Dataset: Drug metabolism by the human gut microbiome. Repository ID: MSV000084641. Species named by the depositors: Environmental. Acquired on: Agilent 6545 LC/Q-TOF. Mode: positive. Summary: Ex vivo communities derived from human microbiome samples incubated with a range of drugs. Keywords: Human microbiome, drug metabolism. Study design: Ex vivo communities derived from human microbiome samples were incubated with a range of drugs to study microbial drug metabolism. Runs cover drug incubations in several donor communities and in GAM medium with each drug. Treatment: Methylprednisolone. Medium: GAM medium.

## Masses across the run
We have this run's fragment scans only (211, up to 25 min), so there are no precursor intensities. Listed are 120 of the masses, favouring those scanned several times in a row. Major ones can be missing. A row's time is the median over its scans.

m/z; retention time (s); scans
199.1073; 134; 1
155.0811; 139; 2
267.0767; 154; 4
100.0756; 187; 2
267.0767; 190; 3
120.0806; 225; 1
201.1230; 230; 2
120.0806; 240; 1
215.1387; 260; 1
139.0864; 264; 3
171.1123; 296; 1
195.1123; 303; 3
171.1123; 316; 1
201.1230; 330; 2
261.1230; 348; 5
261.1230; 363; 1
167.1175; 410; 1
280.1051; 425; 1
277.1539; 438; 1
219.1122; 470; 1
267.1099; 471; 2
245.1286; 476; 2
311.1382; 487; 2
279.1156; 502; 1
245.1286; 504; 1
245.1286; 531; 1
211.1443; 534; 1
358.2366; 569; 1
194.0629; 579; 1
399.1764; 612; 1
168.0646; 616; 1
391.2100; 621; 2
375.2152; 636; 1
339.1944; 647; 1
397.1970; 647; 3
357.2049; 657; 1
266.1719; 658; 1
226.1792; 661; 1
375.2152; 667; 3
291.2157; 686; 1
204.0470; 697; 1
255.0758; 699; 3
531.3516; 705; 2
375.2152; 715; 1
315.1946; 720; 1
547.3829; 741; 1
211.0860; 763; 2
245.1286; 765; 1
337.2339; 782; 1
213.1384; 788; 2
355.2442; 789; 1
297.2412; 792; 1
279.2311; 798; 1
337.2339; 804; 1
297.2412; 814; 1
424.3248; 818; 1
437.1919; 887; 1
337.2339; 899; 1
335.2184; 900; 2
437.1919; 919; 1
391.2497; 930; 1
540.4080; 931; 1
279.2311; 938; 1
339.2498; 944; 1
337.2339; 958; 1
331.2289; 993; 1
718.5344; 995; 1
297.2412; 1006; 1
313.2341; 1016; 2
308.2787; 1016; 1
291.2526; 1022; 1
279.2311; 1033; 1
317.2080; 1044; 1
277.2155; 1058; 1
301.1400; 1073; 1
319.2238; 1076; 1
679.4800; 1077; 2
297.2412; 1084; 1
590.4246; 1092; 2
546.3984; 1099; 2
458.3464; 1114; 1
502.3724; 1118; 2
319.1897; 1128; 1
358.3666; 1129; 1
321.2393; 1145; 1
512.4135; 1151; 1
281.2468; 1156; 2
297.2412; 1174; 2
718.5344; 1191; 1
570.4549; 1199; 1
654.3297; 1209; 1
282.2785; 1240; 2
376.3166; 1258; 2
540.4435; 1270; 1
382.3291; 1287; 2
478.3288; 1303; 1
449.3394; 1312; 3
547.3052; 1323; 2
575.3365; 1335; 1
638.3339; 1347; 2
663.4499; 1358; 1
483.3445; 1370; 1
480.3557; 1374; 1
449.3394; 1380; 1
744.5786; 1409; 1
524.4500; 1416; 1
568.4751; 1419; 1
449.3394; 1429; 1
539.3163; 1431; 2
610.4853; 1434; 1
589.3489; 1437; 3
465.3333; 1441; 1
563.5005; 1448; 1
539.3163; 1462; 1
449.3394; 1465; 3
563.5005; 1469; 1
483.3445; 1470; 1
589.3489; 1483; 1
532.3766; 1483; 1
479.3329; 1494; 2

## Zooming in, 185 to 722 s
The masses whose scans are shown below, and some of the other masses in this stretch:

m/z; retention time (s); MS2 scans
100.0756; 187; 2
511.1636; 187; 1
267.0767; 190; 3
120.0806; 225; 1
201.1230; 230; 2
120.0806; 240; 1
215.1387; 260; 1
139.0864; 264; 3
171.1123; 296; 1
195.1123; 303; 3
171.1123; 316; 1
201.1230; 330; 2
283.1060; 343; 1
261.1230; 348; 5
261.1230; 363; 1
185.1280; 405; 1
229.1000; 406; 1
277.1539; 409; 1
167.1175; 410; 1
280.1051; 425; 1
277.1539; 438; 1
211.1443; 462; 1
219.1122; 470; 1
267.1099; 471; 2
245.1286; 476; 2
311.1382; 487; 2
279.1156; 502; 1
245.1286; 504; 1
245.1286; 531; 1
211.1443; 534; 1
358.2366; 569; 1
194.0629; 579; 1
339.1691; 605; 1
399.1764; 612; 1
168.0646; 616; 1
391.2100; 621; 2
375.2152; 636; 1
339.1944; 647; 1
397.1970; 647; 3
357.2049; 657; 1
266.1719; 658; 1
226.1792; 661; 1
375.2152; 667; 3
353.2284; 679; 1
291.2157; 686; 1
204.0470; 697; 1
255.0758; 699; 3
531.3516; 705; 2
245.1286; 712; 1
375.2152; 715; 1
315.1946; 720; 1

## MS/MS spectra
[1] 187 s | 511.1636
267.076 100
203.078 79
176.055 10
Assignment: Best ion formula, uncertain: C20H32N4NaO6S2+. (p = 0.88) Likely class: Carboxylic acids and derivatives.

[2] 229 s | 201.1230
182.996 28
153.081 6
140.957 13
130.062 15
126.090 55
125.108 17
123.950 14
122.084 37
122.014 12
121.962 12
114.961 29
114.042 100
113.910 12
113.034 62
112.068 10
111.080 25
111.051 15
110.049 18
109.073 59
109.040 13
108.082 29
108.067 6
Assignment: Best ion formula, uncertain: C9H17N2O3+. (p = 0.53).
Peaks:
108.082: C7H10N+ (C2H7NO3 lost)
109.040: C5H5N2O+
111.080: C7H11O+ (C2H6N2O2 lost)
113.034: C4H5N2O2+ (C5H12O lost)
125.108: C7H13N2+ (C2H4O3 lost)
126.090: C7H12NO+ (C2H5NO2 lost)

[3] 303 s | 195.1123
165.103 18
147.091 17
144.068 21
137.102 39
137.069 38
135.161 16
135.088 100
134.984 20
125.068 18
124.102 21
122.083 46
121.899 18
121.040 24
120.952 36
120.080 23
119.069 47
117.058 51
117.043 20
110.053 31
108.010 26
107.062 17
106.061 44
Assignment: C10H15N2O2+; most likely C10H14N2O2 as [M+H]+. No structure assigned. Some main peaks are unassigned, so the spectrum may be mixed.

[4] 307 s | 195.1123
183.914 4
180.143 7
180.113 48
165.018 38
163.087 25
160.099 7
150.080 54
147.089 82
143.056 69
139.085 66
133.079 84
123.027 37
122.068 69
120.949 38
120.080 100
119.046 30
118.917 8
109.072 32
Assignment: Best ion formula, uncertain: C10H15N2O2+. Some main peaks are unassigned, so the spectrum may be mixed.

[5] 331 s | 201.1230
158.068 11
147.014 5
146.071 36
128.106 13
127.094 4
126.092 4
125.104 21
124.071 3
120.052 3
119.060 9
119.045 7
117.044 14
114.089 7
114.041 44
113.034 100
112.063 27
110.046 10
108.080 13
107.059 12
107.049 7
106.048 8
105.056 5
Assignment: Best ion formula, uncertain: C9H17N2O3+. (p = 0.55).
Peaks:
107.049: C7H7O+
107.059: C6H7N2+
108.080: C7H10N+ (C2H7NO3 lost)
113.034: C4H5N2O2+ (C5H12O lost)
117.044: C7H5N2+
119.045: C3H7N2O3+ (C6H10 lost)
119.060: C7H7N2+
126.092: C7H12NO+ (C2H5NO2 lost)
128.106: C7H14NO+ (C2H3NO2 lost)

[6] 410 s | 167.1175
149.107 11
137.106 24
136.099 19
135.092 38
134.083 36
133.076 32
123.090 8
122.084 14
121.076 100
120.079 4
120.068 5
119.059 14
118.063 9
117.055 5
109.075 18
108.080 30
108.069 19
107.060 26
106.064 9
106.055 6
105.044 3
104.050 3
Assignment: C9H15N2O+; most likely C9H14N2O as [M+H]+. No structure assigned. (p = 0.91).
Peaks:
106.064: C7H8N+ (C2H7NO lost)
107.060: C6H7N2+ (C3H8O lost)
108.080: C7H10N+ (C2H5NO lost)
109.075: C6H9N2+ (C3H6O lost)
119.059: C7H7N2+
121.076: C7H9N2+ (C2H6O lost)
123.090: C7H11N2+ (C2H4O lost)
133.076: C8H9N2+
135.092: C8H11N2+ (CH4O lost)
137.106: C8H13N2+ (CH2O lost)
149.107: C9H13N2+ (H2O lost)

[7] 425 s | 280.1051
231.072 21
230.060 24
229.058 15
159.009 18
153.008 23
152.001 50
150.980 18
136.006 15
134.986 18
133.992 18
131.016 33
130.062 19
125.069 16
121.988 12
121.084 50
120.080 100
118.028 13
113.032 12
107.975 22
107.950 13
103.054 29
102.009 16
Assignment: Fragments with one fitting formula: 103.054 C8H7+. Formula: undetermined. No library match.

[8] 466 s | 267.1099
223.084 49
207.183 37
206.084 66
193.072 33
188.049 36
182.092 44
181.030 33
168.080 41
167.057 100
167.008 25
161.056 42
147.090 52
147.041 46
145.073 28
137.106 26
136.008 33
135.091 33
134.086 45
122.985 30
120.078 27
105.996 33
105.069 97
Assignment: Likely cyclo(L-Phe-D-Pro), O=C1NC(Cc2ccccc2)C(=O)N2CCCC12 or a close isomer (C14H16N2O2, [M+Na]+). This ion alone may not settle the call. (p = 0.71).
Peaks:
105.069: C8H9+ (C6H7N2NaO2 lost)
120.078: C6H11NNa+ (C8H5NO2 lost)
135.091: C8H11N2+ (C6H5NaO2 lost)
145.073: C7H10N2Na+ (C7H6O2 lost)
147.041: C7H8NaO2+ (C7H8N2 lost)
147.090: C9H11N2+ (C5H5NaO2 lost)
161.056: C8H10NaO2+ (C6H6N2 lost)
167.057: C9H8N2Na+ (C5H8O2 lost)
168.080: C12H10N+ (C2H6NNaO2 lost)
182.092: C11H13NNa+ (C3H3NO2 lost)
193.072: C11H10N2Na+ (C3H6O2 lost)

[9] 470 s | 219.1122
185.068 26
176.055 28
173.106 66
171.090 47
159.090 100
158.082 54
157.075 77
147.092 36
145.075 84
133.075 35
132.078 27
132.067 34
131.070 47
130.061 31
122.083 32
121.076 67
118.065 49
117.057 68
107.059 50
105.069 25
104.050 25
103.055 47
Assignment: C12H15N2O2+; most likely C12H14N2O2 as [M+H]+. No structure assigned. (p = 0.88).
Peaks:
103.055: C8H7+ (C4H8N2O2 lost)
104.050: C7H6N+ (C5H9NO2 lost)
105.069: C8H9+ (C4H6N2O2 lost)
107.059: C6H7N2+ (C6H8O2 lost)
118.065: C8H8N+ (C4H7NO2 lost)
121.076: C7H9N2+ (C5H6O2 lost)
133.075: C8H9N2+ (C4H6O2 lost)
145.075: C9H9N2+ (C3H6O2 lost)
147.092: C9H11N2+ (C3H4O2 lost)
157.075: C10H9N2+ (C2H6O2 lost)
159.090: C10H11N2+ (C2H4O2 lost)
171.090: C11H11N2+ (CH4O2 lost)
173.106: C11H13N2+ (CH2O2 lost)

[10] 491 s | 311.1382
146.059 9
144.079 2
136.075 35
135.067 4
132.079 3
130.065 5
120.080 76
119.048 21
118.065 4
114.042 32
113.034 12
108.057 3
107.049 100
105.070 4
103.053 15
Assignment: Likely cyclo(L-Tyr-Phe), O=C1NC(Cc2ccc(O)cc2)C(=O)NC1Cc1ccccc1 or a close isomer (C18H18N2O3, [M+H]+). (p = 0.75). Likely class: Carboxylic acids and derivatives.
Peaks:
103.053: C8H7+
105.070: C8H9+
107.049: C7H7O+
113.034: C4H5N2O2+ (C14H14O lost)
118.065: C8H8N+ (C10H11NO3 lost)
119.048: C8H7O+ (C10H12N2O2 lost)
120.080: C8H10N+ (C10H9NO3 lost)
130.065: C9H8N+ (C9H11NO3 lost)
136.075: C8H10NO+ (C10H9NO2 lost)
146.059: C9H8NO+ (C9H11NO2 lost)

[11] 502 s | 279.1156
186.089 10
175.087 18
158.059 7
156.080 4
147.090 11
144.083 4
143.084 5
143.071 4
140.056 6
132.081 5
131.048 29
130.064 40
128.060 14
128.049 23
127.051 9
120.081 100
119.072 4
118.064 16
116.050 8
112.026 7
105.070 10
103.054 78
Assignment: C14H19N2O2S+; most likely C14H18N2O2S as [M+H]+. No structure assigned. (p = 0.92).
Peaks:
103.054: C8H7+ (C6H12N2O2S lost)
105.070: C8H9+ (C6H10N2O2S lost)
116.050: C8H6N+ (C6H13NO2S lost)
118.064: C8H8N+ (C6H11NO2S lost)
120.081: C8H10N+ (C6H9NO2S lost)
127.051: C5H7N2O2+ (C9H12S lost)
128.049: C9H6N+ (C5H13NO2S lost)
130.064: C9H8N+ (C5H11NO2S lost)
131.048: C9H7O+ (C5H12N2OS lost)
132.081: C9H10N+ (C5H9NO2S lost)
143.084: C11H11+ (C3H8N2O2S lost)
147.090: C9H11N2+ (C5H8O2S lost)
156.080: C11H10N+ (C3H9NO2S lost)
158.059: C10H8NO+ (C4H11NOS lost)
175.087: C10H11N2O+ (C4H8OS lost)
186.089: C12H12NO+ (C2H7NOS lost)
Candidates for C14H18N2O2S [M+H]+, with the chance of each:
0.21 3-benzyl-6-(2-methylsulfanylethyl)piperazine-2,5-dione, CSCCC1NC(=O)C(Cc2ccccc2)NC1=O (in silico)
0.79 other

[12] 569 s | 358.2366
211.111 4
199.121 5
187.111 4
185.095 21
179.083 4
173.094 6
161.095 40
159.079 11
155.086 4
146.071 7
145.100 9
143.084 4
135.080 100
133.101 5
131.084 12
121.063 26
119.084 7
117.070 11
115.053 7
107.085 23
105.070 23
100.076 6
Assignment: Best ion formula, uncertain: C22H32NO3+. (p = 0.87).
Peaks:
100.076: C5H10NO+
105.070: C8H9+
107.085: C8H11+
115.053: C9H7+
117.070: C9H9+
119.084: C9H11+
121.063: C8H9O+
131.084: C10H11+
133.101: C10H13+
135.080: C9H11O+
143.084: C11H11+
145.100: C11H13+
159.079: C11H11O+ (C11H21NO2 lost)
161.095: C11H13O+ (C11H19NO2 lost)
173.094: C12H13O+ (C10H19NO2 lost)
185.095: C13H13O+ (C9H19NO2 lost)
211.111: C15H15O+ (C7H17NO2 lost)

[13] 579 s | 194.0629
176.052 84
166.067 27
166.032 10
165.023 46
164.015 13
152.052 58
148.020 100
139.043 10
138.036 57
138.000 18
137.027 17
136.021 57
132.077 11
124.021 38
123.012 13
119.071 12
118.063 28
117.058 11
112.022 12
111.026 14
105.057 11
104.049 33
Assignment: Best ion formula, uncertain: C10H12NOS+. (p = 0.78).
Peaks:
104.049: C7H6N+ (C3H6OS lost)
111.026: C6H7S+ (C4H5NO lost)
112.022: C5H6NS+ (C5H6O lost)
118.063: C8H8N+ (C2H4OS lost)
124.021: C6H6NS+ (C4H6O lost)
136.021: C7H6NS+ (C3H6O lost)
138.000: C6H4NOS+ (C4H8 lost)
138.036: C7H8NS+ (C3H4O lost)
148.020: C8H6NS+ (C2H6O lost)
152.052: C8H10NS+ (C2H2O lost)
164.015: C8H6NOS+ (C2H6 lost)
166.032: C8H8NOS+ (C2H4 lost)
166.067: C9H12NS+ (CO lost)
176.052: C10H10NS+ (H2O lost)
Candidates for C10H11NOS [M+H]+, with the chance of each:
0.15 4-ethyl-1,4-benzothiazin-3-one, CCN1C(=O)CSc2ccccc21
0.85 other

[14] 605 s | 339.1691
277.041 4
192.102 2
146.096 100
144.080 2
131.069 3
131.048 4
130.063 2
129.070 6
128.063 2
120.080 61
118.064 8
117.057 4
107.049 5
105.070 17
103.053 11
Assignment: The ion is C20H23N2O3+. (p = 0.99). Likely class: Carboxylic acids and derivatives.
Peaks:
103.053: C8H7+
105.070: C8H9+
107.049: C7H7O+
118.064: C8H8N+
120.080: C8H10N+
129.070: C10H9+
146.096: C10H12N+ (C10H11NO3 lost)

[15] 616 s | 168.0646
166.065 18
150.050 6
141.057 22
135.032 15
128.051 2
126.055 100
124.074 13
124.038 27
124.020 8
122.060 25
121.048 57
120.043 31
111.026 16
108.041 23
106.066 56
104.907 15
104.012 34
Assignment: C8H10NO3+; most likely C8H9NO3 as [M+H]+. No structure assigned. (p = 0.80).
Peaks:
106.066: C7H8N+ (CH2O3 lost)
120.043: C7H6NO+ (CH4O2 lost)
122.060: C7H8NO+ (CH2O2 lost)
124.038: C6H6NO2+ (C2H4O lost)
124.074: C7H10NO+ (CO2 lost)
126.055: C6H8NO2+ (C2H2O lost)

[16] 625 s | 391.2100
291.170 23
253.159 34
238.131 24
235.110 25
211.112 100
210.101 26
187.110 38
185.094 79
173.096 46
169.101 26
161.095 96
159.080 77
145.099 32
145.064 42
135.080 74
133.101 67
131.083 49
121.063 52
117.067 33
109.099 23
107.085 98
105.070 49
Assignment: C22H31O6+; most likely C22H30O6 as [M+H]+. No structure assigned. (p = 0.91). Likely class: Steroids and steroid derivatives.
Peaks:
105.070: C8H9+
107.085: C8H11+
121.063: C8H9O+
133.101: C10H13+
135.080: C9H11O+
145.064: C10H9O+
159.080: C11H11O+
161.095: C11H13O+
169.101: C13H13+
173.096: C12H13O+
185.094: C13H13O+
187.110: C13H15O+
211.112: C15H15O+ (C7H16O5 lost)
253.159: C18H21O+ (C4H10O5 lost)
Candidates for C22H30O6 [M+H]+, with the chance of each:
0.14 CC1CC2C(C(O)CC3(C)C2CCC3(O)C(=O)C(O)O)C2(C)C=CC(=O)C=C12
0.06 CC1(O)CC2C(C(O)CC3(C)C2CCC3(O)C(=O)CO)C2(C)C=CC(=O)C=C12
0.04 CC12C=CC(=O)C=C1C(CO)CC1C2C(O)CC2(C)C1CCC2(O)C(=O)CO
0.76 other

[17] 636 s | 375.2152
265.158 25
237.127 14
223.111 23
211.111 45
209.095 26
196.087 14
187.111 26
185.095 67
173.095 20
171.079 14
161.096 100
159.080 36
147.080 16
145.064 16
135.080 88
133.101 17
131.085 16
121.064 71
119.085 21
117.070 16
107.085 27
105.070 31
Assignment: C22H31O5+; most likely C22H30O5 as [M+H]+. No structure assigned. (p = 1.00). Likely class: Steroids and steroid derivatives.
Peaks:
105.070: C8H9+
107.085: C8H11+
117.070: C9H9+
119.085: C9H11+
121.064: C8H9O+
131.085: C10H11+
133.101: C10H13+
135.080: C9H11O+
145.064: C10H9O+
147.080: C10H11O+
159.080: C11H11O+
161.096: C11H13O+
171.079: C12H11O+
173.095: C12H13O+
185.095: C13H13O+ (C9H18O4 lost)
187.111: C13H15O+ (C9H16O4 lost)
211.111: C15H15O+ (C7H16O4 lost)
265.158: C19H21O+

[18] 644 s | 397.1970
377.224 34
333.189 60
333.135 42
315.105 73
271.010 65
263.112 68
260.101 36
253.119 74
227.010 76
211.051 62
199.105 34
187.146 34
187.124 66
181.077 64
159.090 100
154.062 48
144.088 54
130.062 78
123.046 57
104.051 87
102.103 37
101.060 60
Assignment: Fragments with one fitting formula: 102.103 C4H12N3+. Formula: undetermined. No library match.

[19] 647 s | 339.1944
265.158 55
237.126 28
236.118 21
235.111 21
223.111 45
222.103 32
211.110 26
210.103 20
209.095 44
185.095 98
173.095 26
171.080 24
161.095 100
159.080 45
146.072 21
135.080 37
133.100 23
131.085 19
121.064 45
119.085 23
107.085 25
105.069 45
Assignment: Best ion formula, uncertain: C22H27O3+. (p = 0.70).
Peaks:
105.069: C8H9+
107.085: C8H11+
119.085: C9H11+
121.064: C8H9O+
131.085: C10H11+
133.100: C10H13+
135.080: C9H11O+
159.080: C11H11O+ (C11H16O2 lost)
161.095: C11H13O+ (C11H14O2 lost)
171.080: C12H11O+ (C10H16O2 lost)
173.095: C12H13O+ (C10H14O2 lost)
185.095: C13H13O+ (C9H14O2 lost)
209.095: C15H13O+ (C7H14O2 lost)
211.110: C15H15O+ (C7H12O2 lost)
223.111: C16H15O+ (C6H12O2 lost)
235.111: C17H15O+ (C5H12O2 lost)
237.126: C17H17O+ (C5H10O2 lost)
265.158: C19H21O+ (C3H6O2 lost)

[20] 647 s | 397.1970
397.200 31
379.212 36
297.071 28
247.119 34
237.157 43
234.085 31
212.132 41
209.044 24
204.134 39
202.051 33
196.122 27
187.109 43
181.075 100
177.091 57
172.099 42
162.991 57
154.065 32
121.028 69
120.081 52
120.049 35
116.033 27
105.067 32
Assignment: Fragments with one fitting formula: 120.081 C8H10N+, 116.033 C4H6NO3+. Formula: undetermined. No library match.

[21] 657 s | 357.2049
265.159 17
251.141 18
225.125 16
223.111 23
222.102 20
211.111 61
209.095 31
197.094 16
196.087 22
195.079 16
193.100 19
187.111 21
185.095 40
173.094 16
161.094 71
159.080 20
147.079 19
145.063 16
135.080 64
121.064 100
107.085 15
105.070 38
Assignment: The ion is C22H29O4+. (p = 1.00). Likely class: Steroids and steroid derivatives.
Peaks:
105.070: C8H9+
107.085: C8H11+
121.064: C8H9O+
135.080: C9H11O+
145.063: C10H9O+
147.079: C10H11O+
159.080: C11H11O+ (C11H18O3 lost)
161.094: C11H13O+ (C11H16O3 lost)
173.094: C12H13O+ (C10H16O3 lost)
185.095: C13H13O+ (C9H16O3 lost)
187.111: C13H15O+ (C9H14O3 lost)
193.100: C15H13+ (C7H16O4 lost)
195.079: C14H11O+ (C8H18O3 lost)
197.094: C14H13O+ (C8H16O3 lost)
209.095: C15H13O+ (C7H16O3 lost)
211.111: C15H15O+ (C7H14O3 lost)
223.111: C16H15O+ (C6H14O3 lost)
225.125: C16H17O+ (C6H12O3 lost)
251.141: C18H19O+ (C4H10O3 lost)
265.159: C19H21O+ (C3H8O3 lost)

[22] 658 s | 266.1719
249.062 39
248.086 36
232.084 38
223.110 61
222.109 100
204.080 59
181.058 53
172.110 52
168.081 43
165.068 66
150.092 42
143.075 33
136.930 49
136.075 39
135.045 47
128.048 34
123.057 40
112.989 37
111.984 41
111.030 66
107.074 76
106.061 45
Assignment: Formula: undetermined. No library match.

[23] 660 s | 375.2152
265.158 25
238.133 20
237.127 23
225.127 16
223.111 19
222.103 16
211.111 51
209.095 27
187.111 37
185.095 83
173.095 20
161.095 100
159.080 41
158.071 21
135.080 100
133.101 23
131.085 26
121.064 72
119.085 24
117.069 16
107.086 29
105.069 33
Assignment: C22H31O5+; most likely C22H30O5 as [M+H]+. No structure assigned. (p = 1.00). Likely class: Steroids and steroid derivatives.
Peaks:
105.069: C8H9+
107.086: C8H11+
117.069: C9H9+
119.085: C9H11+
121.064: C8H9O+
131.085: C10H11+
133.101: C10H13+
135.080: C9H11O+
159.080: C11H11O+
161.095: C11H13O+
173.095: C12H13O+
185.095: C13H13O+ (C9H18O4 lost)
187.111: C13H15O+ (C9H16O4 lost)
211.111: C15H15O+ (C7H16O4 lost)
225.127: C16H17O+ (C6H14O4 lost)
265.158: C19H21O+

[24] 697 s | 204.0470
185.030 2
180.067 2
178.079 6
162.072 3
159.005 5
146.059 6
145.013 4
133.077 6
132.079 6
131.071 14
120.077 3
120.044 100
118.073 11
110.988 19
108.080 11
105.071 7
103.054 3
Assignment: Precursor ion composition C11H10NOS+; no structure assigned.
Peaks:
105.071: C8H9+ (C3HNOS lost)
110.988: C5H3OS+ (C6H7N lost)
120.044: C7H6NO+ (C4H4S lost)
132.079: C9H10N+ (C2OS lost)
146.059: C9H8NO+ (C2H2S lost)

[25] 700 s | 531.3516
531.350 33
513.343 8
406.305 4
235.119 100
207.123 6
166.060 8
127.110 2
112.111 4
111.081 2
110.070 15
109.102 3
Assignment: Candidate ion formulas, none certain: C29H47N4O5+ 0.12. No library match.

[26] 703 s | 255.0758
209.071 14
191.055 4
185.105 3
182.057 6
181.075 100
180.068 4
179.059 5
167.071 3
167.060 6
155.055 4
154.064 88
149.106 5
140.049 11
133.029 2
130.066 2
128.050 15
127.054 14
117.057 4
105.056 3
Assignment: Level 3: related to the [M+H]+ ion of methyl 1-oxo-4-(1H-pyrrol-2-yl)-2H-isoquinoline-3-carboxylate, COC(=O)c1[nH]c(=O)c2ccccc2c1-c1ccc[nH]1, with -CH2 (-14.0157 Da). That gives C14H10N2O3 ([M+H]+). The formula is firmer than the structure.
Peaks:
127.054: C10H7+ (C4H4N2O3 lost)
128.050: C9H6N+ (C5H5NO3 lost)
140.049: C10H6N+ (C4H5NO3 lost)
154.064: C11H8N+ (C3H3NO3 lost)
167.060: C11H7N2+ (C3H4O3 lost)
179.059: C12H7N2+ (C2H4O3 lost)
181.075: C12H9N2+ (C2H2O3 lost)
209.071: C13H9N2O+ (CH2O2 lost)

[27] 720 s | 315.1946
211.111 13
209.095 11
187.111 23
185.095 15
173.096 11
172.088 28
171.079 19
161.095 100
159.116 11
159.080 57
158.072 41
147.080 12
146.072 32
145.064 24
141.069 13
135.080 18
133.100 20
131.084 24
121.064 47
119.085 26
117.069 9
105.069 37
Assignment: C20H27O3+; most likely C20H26O3 as [M+H]+. No structure assigned. (p = 0.70). Likely class: Steroids and steroid derivatives.
Peaks:
105.069: C8H9+
117.069: C9H9+ (C11H18O3 lost)
119.085: C9H11+ (C11H16O3 lost)
121.064: C8H9O+ (C12H18O2 lost)
131.084: C10H11+ (C10H16O3 lost)
133.100: C10H13+ (C10H14O3 lost)
135.080: C9H11O+ (C11H16O2 lost)
141.069: C11H9+ (C9H18O3 lost)
145.064: C10H9O+ (C10H18O2 lost)
147.080: C10H11O+ (C10H16O2 lost)
159.080: C11H11O+ (C9H16O2 lost)
159.116: C12H15+ (C8H12O3 lost)
161.095: C11H13O+ (C9H14O2 lost)
171.079: C12H11O+ (C8H16O2 lost)
173.096: C12H13O+ (C8H14O2 lost)
185.095: C13H13O+ (C7H14O2 lost)
187.111: C13H15O+ (C7H12O2 lost)
211.111: C15H15O+ (C5H12O2 lost)
Candidates for C20H26O3 [M+H]+, with the chance of each:
0.24 CC1CC2C(C(O)CC3(C)C(=O)CCC23)C2(C)C=CC(=O)C=C12
0.05 CC1CC2=CC(=O)C=CC2(C)C2C(O)CC3(C)C(=O)CCC3C12 (in silico)
0.04 CC12C=CC(=O)C=C1C(CO)CC1C2CCC2(C)C(=O)CCC12
0.67 other

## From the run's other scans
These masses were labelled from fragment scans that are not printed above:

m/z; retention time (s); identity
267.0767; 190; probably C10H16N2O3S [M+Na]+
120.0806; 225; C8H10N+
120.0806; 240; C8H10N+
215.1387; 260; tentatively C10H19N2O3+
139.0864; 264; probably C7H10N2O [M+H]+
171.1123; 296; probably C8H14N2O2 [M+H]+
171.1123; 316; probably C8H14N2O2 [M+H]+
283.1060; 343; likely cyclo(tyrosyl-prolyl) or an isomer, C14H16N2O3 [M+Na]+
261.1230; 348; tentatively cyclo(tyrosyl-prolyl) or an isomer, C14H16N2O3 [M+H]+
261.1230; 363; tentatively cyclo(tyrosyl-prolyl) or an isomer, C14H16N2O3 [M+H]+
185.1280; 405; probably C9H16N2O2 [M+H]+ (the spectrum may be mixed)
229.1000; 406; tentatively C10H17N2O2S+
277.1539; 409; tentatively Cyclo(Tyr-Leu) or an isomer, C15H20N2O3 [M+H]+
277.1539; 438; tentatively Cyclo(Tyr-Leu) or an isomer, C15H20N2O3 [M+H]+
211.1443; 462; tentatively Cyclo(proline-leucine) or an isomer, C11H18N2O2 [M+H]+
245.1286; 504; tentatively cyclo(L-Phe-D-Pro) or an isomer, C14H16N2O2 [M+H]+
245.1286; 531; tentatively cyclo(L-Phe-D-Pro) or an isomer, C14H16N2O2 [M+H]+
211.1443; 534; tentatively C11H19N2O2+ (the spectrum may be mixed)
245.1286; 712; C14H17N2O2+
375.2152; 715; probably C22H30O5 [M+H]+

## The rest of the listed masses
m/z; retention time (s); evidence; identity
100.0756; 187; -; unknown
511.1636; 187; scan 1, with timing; probably [2M+Na]+ of the molecule that gives 267.0767 (C10H16N2O3S)
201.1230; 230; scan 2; tentatively C9H17N2O3+
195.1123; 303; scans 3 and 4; probably C10H14N2O2 [M+H]+ (the spectrum may be mixed)
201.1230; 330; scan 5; tentatively C9H17N2O3+
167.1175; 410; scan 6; probably C9H14N2O [M+H]+
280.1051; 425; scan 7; unknown
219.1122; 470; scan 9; probably C12H14N2O2 [M+H]+
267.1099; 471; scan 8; likely cyclo(L-Phe-D-Pro) or an isomer, C14H16N2O2 [M+Na]+
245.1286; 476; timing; probably [M+H]+ of the molecule that gives 267.1099 (likely cyclo(L-Phe-D-Pro) or an isomer)
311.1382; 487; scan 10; likely cyclo(L-Tyr-Phe) or an isomer, C18H18N2O3 [M+H]+
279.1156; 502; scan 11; probably C14H18N2O2S [M+H]+
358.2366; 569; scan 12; tentatively C22H32NO3+
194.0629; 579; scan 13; tentatively C10H12NOS+
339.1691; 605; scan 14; C20H23N2O3+
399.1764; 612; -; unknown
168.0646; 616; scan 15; probably C8H9NO3 [M+H]+
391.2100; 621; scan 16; probably C22H30O6 [M+H]+
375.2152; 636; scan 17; probably C22H30O5 [M+H]+
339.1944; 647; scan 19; tentatively C22H27O3+
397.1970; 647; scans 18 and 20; unknown
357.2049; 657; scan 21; C22H29O4+
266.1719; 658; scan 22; unknown
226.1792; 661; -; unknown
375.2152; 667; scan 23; probably C22H30O5 [M+H]+
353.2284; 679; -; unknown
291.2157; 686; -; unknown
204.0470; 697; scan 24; C11H10NOS+
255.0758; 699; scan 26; probably C14H10N2O3 [M+H]+
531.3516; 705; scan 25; unknown
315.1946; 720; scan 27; probably C20H26O3 [M+H]+

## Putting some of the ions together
- At 190 s, 2 masses probably come from one molecule, C10H16N2O3S: 267.0767 [M+Na]+ and 511.1636 [2M+Na]+.
- At 471 s, 2 masses probably come from one molecule, likely cyclo(L-Phe-D-Pro) or an isomer (C14H16N2O2): 267.1099 [M+Na]+ and 245.1286 [M+H]+.